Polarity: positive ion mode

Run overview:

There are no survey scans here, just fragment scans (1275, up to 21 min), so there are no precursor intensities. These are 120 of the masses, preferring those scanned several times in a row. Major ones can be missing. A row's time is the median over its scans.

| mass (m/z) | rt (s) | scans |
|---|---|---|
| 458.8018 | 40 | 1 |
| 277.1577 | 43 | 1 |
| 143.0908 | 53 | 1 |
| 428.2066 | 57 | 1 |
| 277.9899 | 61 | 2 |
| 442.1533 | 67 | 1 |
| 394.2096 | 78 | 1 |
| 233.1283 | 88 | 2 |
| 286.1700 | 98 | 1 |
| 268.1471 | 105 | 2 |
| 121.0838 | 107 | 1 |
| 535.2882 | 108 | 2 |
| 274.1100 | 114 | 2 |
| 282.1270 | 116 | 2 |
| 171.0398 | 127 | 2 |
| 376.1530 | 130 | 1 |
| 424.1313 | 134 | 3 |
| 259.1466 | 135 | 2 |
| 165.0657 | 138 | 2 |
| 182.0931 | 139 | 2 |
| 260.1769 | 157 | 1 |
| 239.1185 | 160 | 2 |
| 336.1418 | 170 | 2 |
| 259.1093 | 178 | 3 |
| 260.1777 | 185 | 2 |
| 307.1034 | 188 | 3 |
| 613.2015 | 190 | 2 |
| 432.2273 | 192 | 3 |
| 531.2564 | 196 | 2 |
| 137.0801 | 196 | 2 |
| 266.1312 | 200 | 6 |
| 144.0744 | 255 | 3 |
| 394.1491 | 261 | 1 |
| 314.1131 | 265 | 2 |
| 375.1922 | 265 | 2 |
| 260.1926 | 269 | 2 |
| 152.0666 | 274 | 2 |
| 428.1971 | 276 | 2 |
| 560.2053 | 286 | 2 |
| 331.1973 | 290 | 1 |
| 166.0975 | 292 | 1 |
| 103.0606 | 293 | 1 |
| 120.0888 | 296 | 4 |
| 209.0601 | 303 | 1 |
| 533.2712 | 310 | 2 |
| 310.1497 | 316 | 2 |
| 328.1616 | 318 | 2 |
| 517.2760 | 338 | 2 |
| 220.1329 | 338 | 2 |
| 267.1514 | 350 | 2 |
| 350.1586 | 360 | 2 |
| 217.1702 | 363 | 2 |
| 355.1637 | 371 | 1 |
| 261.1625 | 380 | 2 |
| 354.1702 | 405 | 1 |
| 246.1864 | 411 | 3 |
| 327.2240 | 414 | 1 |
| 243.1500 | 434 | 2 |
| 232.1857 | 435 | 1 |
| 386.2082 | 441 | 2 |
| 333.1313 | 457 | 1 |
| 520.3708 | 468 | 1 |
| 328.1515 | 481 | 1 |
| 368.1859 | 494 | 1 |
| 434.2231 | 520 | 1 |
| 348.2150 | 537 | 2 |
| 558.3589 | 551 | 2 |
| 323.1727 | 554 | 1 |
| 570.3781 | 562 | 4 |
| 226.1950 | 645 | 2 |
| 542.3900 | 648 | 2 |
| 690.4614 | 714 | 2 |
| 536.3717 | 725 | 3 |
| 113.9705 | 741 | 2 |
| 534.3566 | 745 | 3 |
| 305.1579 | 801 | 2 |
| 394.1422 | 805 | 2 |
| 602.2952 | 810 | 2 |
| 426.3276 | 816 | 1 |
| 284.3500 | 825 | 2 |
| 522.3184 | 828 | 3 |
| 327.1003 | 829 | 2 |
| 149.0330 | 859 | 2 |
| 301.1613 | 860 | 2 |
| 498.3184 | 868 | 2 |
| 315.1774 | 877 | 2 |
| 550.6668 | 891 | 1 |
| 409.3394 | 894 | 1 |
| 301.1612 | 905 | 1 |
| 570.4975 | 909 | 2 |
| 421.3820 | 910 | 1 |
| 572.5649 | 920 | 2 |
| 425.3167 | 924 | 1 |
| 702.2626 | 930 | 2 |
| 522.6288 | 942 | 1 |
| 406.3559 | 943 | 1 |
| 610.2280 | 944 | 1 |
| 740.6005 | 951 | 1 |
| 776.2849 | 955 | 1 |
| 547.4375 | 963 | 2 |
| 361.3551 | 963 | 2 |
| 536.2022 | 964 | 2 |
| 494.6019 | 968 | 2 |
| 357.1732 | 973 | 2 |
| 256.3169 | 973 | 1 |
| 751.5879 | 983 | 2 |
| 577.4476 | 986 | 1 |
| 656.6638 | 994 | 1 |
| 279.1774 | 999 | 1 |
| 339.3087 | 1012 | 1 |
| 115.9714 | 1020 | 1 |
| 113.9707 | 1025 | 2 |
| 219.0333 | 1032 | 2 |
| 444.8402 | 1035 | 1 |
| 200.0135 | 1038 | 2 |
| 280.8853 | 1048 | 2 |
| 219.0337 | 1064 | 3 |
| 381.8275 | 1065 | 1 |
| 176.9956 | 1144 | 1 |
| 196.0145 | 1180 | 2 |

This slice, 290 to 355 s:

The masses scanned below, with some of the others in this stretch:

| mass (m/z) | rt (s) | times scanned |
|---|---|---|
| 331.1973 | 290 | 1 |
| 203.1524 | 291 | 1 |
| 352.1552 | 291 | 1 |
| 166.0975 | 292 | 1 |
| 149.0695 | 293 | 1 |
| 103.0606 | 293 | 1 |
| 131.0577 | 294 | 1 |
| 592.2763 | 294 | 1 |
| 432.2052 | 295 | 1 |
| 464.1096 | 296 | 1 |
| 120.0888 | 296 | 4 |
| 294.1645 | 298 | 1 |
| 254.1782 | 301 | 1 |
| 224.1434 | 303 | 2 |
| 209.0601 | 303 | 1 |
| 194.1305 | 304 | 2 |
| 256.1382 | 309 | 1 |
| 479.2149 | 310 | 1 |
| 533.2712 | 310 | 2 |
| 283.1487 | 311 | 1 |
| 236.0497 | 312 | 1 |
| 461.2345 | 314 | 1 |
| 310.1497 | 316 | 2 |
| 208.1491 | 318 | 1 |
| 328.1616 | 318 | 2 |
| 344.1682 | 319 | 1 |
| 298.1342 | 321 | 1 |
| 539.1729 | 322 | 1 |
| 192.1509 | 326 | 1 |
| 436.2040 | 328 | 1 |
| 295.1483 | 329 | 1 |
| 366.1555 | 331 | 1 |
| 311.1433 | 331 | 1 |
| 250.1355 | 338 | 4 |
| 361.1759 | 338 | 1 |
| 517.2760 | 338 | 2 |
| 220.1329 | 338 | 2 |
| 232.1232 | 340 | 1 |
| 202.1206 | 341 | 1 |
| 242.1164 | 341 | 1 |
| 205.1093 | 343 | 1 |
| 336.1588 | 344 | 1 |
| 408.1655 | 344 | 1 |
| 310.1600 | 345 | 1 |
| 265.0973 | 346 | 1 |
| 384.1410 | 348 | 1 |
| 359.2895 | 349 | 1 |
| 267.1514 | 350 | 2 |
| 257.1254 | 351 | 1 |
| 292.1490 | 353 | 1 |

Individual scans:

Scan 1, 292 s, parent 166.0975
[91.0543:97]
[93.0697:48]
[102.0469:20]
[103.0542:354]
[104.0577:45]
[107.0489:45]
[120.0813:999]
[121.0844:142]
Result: Likely formula C8H11N3O ([M+H]+, ion C8H12N3O+).

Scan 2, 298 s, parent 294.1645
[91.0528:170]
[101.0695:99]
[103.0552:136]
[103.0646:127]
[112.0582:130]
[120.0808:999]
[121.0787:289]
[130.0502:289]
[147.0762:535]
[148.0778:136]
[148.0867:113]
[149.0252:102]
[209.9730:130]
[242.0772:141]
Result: Tentative composition C18H20N3O+. A better scan would help confirm this. Some main peaks are unassigned, so the spectrum may be mixed.

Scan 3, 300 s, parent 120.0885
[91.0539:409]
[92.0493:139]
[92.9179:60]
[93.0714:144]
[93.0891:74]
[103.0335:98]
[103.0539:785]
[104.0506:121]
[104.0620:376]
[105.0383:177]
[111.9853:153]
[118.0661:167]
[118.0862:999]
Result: Not annotated.

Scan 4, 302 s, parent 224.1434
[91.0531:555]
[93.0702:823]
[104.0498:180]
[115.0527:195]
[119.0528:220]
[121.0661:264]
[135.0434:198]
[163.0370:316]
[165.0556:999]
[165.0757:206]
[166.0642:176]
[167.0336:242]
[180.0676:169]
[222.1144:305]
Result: Candidate ion formulas, none certain: C16H18N+ 0.42.

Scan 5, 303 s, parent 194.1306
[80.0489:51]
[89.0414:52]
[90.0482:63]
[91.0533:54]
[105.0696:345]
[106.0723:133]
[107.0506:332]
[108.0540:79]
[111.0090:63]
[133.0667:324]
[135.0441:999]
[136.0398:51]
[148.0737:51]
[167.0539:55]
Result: Tentative composition C10H16N3O+. This spectrum alone may not be enough to confirm it.

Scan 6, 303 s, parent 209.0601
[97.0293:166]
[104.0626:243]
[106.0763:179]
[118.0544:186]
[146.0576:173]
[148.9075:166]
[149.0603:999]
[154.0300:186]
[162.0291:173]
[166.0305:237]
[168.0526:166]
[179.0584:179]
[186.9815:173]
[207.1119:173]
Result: Candidate ion formulas, none certain: C9H10ClN4+ 0.85. Top candidate: [M+H]+ of C9H9ClN4.

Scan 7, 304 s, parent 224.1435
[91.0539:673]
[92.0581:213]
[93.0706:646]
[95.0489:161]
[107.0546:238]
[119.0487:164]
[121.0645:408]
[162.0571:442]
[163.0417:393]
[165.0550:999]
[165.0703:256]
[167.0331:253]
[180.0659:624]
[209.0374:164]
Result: Low-mass fragments fit 93.0706 C7H9+.

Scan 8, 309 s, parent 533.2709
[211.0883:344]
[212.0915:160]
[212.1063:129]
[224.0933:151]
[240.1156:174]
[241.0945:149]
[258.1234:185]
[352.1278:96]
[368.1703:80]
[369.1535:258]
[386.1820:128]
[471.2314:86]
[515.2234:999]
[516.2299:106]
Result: No annotation.

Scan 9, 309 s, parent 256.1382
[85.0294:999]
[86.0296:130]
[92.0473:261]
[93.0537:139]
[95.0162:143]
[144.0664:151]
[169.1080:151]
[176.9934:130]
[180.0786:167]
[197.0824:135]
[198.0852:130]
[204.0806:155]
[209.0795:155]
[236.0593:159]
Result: Tentative composition C16H18NO2+. A better scan would help confirm this. Some main peaks are unassigned, so the spectrum may be mixed.

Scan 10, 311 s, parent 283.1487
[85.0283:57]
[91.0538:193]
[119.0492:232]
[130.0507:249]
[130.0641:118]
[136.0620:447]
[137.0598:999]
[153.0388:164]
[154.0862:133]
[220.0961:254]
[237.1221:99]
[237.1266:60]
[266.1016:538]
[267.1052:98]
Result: Likely formula C17H18N2O2 ([M+H]+, ion C17H19N2O2+). A better scan would help confirm this. Confidence 0.73.
Fragment ions: 85.0283 = C4H5O2+; 91.0538 = C7H7+; 119.0492 = C8H7O+; 130.0641 = C9H8N+; 137.0598 = C8H9O2+; 154.0862 = C8H12NO2+

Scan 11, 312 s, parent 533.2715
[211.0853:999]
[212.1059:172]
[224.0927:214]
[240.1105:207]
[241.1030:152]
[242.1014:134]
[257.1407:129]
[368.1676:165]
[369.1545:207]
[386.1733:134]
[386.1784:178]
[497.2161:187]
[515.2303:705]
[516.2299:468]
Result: Candidate ion formulas, none certain: C31H37N2O6+ 0.08.

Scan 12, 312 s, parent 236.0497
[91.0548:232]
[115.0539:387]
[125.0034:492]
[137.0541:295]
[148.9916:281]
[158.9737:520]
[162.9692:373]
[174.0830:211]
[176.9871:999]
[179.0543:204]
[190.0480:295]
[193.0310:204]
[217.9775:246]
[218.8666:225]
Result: No annotation.

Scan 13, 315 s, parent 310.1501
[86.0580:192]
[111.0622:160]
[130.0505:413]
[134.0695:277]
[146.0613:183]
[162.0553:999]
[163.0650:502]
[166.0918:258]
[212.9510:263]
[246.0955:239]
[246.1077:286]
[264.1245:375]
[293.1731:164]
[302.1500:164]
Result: Not annotated.

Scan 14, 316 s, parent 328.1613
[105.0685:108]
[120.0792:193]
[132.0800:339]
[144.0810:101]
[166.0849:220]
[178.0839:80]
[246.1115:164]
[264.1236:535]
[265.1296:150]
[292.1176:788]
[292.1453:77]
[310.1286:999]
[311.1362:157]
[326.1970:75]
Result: Candidate ion formulas, none certain: C12H26NO9+ 0.64. Top candidate: [M+NH4]+ of C12H22O9. Under C12H26NO9+: fragments: 311.1362 C12H23O9+, 166.0849 C9H12NO2+, 105.0685 C8H9+.

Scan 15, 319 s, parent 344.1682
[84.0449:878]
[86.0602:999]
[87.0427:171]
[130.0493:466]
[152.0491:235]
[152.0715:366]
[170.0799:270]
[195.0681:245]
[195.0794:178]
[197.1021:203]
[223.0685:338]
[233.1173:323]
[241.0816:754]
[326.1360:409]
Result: Low-mass fragments fit 87.0427 C4H7O2+, 86.0602 C4H8NO+.

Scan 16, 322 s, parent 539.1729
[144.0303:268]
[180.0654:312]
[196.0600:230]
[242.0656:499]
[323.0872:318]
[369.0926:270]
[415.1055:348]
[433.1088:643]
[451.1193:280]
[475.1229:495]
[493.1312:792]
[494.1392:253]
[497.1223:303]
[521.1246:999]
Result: Losses from the precursor: C3H6 to 497.1223, C2H6O to 493.1312.

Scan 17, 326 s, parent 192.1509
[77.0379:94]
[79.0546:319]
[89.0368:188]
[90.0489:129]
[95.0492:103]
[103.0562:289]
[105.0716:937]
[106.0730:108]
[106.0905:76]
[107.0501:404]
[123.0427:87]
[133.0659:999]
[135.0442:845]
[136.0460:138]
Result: No annotation.

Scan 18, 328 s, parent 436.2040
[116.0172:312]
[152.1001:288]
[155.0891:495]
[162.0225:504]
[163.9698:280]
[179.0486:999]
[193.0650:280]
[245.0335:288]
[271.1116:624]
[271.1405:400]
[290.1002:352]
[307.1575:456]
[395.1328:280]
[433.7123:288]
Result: Losses from the precursor: C5H7NO3 to 307.1575.

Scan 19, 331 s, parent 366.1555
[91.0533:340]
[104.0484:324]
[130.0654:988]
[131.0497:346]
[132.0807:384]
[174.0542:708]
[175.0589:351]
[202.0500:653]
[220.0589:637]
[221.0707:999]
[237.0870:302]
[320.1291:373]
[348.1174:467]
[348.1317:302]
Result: Candidate ion formulas, none certain: C18H24NO7+ 0.22.

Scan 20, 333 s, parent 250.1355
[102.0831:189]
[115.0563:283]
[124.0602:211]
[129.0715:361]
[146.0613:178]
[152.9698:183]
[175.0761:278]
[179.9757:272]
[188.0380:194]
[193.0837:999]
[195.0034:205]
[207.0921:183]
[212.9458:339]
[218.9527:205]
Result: Tentative composition C16H16N3+. A better scan would help confirm this. Some main peaks are unassigned, so the spectrum may be mixed.

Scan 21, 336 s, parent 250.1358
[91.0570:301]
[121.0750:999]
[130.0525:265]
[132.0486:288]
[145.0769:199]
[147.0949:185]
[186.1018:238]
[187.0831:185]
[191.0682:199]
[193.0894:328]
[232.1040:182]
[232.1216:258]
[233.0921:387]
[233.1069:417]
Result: [M+H]+ of C16H15N3; best candidate, uncertain: epinastine, NC1=NCC2c3ccccc3Cc3ccccc3N12.

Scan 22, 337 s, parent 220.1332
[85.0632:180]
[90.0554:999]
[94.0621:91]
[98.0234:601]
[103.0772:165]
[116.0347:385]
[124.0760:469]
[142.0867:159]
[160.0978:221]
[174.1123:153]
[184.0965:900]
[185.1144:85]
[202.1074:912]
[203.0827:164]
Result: Low-mass fragments fit 103.0772 C5H11O2+, 90.0554 C3H8NO2+.

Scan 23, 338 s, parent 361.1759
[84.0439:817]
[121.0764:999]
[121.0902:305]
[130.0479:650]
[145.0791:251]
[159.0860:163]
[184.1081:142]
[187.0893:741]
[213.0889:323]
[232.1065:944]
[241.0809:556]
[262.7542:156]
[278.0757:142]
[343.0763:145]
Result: Not annotated.

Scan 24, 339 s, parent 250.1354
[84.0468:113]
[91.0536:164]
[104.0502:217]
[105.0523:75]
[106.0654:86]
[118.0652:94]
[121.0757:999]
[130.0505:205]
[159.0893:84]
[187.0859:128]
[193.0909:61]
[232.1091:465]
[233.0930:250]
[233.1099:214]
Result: [M+H]+ of C16H15N3; best candidate, uncertain: epinastine, NC1=NCC2c3ccccc3Cc3ccccc3N12. A better scan would help confirm this. Confidence 0.52.
Fragment ions: 91.0536 = C7H7+; 104.0502 = C7H6N+; 106.0654 = C7H8N+; 118.0652 = C8H8N+; 121.0757 = C7H9N2+
Candidates for C16H15N3 [M+H]+, with the chance of each: epinastine, NC1=NCC2c3ccccc3Cc3ccccc3N12, p=0.52; 2-(2-methylphenyl)-1h-indole-6-carboximidamide, Cc1ccccc1-c1cc2ccc(C(=N)N)cc2[nH]1, p=0.04; not listed, p=0.44

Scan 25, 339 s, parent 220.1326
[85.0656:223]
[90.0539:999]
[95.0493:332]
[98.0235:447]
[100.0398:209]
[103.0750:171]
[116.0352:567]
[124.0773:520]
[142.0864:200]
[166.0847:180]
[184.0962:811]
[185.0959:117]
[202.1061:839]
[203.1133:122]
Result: Low-mass fragments fit 90.0539 C3H8NO2+.

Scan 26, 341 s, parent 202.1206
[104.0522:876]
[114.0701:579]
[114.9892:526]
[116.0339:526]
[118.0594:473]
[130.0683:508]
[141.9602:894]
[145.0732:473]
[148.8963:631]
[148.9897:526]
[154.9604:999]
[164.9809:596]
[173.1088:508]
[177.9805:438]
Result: Low-mass fragments fit 116.0339 C4H6NO3+.

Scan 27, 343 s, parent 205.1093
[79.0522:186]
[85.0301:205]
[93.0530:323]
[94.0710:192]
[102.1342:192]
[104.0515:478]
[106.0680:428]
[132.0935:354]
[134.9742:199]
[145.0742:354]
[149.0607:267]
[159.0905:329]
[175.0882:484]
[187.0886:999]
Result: Low-mass fragments fit 85.0301 C4H5O2+.

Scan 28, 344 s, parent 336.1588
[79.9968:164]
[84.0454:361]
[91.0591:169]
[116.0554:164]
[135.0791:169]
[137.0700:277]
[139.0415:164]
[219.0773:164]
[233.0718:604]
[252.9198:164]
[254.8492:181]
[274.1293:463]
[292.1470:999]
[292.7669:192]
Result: Low-mass fragments fit 84.0454 C4H6NO+. Commonly read as 84.0454 (glutamate or glutamine fragment), though other structures fit. Candidate ion formulas, none certain: C14H27NO6P+ 0.21.

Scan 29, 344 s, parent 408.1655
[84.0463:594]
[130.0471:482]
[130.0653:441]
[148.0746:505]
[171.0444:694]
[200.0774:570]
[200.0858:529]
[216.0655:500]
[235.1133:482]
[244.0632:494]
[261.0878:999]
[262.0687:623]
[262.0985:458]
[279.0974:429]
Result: Low-mass fragments fit 84.0463 C4H6NO+. Commonly read as 84.0463 (glutamate or glutamine fragment), though other structures fit.

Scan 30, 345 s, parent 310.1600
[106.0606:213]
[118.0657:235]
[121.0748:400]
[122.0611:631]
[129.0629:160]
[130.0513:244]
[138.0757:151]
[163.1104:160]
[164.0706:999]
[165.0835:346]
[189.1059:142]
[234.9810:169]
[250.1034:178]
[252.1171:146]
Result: Candidate ion formulas, none certain: C15H24N3O2S+ 0.10.

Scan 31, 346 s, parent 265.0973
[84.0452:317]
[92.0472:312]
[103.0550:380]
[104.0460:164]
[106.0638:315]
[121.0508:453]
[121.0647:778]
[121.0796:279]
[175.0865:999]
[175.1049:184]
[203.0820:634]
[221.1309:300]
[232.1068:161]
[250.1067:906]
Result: Low-mass fragments fit 84.0452 C4H6NO+. Commonly read as 84.0452 (glutamate or glutamine fragment), though other structures fit.

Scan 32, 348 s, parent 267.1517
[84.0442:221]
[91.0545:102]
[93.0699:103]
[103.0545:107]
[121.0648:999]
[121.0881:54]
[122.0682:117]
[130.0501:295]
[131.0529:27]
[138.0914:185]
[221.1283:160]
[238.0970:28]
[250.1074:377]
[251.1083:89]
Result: Candidate ion formulas, none certain: C17H19N2O+ 0.85. Top candidate: [M+H]+ of C17H18N2O. Under C17H19N2O+: fragment formulas: 138.0914 C8H12NO+, 121.0648 C8H9O+, 103.0545 C8H7+, 93.0699 C7H9+, 91.0545 C7H7+, 84.0442 C4H6NO+.

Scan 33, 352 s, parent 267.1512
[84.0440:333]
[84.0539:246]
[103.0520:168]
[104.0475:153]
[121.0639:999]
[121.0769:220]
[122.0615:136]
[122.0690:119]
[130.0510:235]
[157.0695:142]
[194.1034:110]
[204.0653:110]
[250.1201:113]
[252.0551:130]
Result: Tentative composition C17H19N2O+. Confidence 0.54.
Fragment ions: 84.0440 = C4H6NO+; 121.0639 = C8H9O+; 121.0769 = C7H9N2+; 122.0615 = C7H8NO+; 250.1201 = C17H16NO+ loss of NH3

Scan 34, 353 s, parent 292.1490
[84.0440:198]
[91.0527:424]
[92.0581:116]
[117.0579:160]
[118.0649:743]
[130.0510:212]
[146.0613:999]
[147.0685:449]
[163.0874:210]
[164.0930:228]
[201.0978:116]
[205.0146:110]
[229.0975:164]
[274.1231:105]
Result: Unassigned.

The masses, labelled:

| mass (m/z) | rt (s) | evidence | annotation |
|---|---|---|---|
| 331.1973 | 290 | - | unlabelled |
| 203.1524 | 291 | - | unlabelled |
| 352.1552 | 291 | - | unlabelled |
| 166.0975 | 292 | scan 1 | probably C8H11N3O [M+H]+ |
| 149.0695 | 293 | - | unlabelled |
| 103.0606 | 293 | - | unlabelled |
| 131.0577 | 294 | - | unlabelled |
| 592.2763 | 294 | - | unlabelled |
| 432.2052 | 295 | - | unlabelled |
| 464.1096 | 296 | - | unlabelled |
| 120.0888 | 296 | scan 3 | unlabelled |
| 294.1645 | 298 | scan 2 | tentatively C18H20N3O+ (the spectrum may be mixed) |
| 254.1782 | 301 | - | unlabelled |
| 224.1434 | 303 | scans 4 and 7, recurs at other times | unlabelled (perhaps background, or a peak's tail) |
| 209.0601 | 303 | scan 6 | unlabelled |
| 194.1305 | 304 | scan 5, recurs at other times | tentatively C10H16N3O+ (perhaps background, or a peak's tail) |
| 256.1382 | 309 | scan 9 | tentatively C16H18NO2+ (the spectrum may be mixed) |
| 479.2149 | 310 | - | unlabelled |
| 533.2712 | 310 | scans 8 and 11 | unlabelled |
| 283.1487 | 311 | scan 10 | probably C17H18N2O2 [M+H]+ |
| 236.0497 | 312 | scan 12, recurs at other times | unlabelled (perhaps background, or a peak's tail) |
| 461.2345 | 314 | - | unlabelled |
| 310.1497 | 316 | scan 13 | unlabelled |
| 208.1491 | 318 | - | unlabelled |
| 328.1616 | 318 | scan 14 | unlabelled |
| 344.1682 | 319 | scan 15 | unlabelled |
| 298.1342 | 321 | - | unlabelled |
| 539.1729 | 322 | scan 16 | unlabelled |
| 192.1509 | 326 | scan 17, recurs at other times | unlabelled (perhaps background, or a peak's tail) |
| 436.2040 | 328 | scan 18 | unlabelled |
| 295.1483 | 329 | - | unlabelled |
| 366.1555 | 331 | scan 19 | unlabelled |
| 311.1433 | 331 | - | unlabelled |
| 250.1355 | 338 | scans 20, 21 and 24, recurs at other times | tentatively epinastine, C16H15N3 [M+H]+ (perhaps background, or a peak's tail) |
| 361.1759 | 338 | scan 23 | unlabelled |
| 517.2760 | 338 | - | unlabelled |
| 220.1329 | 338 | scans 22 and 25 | unlabelled |
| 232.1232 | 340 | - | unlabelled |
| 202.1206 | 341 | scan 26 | unlabelled |
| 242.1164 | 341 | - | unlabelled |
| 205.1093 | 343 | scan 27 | unlabelled |
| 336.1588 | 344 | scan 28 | unlabelled |
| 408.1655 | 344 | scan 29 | unlabelled |
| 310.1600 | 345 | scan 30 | unlabelled |
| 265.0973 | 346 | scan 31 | unlabelled |
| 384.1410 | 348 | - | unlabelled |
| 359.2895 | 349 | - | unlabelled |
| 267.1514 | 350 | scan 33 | tentatively C17H19N2O+ |
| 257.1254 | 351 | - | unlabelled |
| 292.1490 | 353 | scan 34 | unlabelled |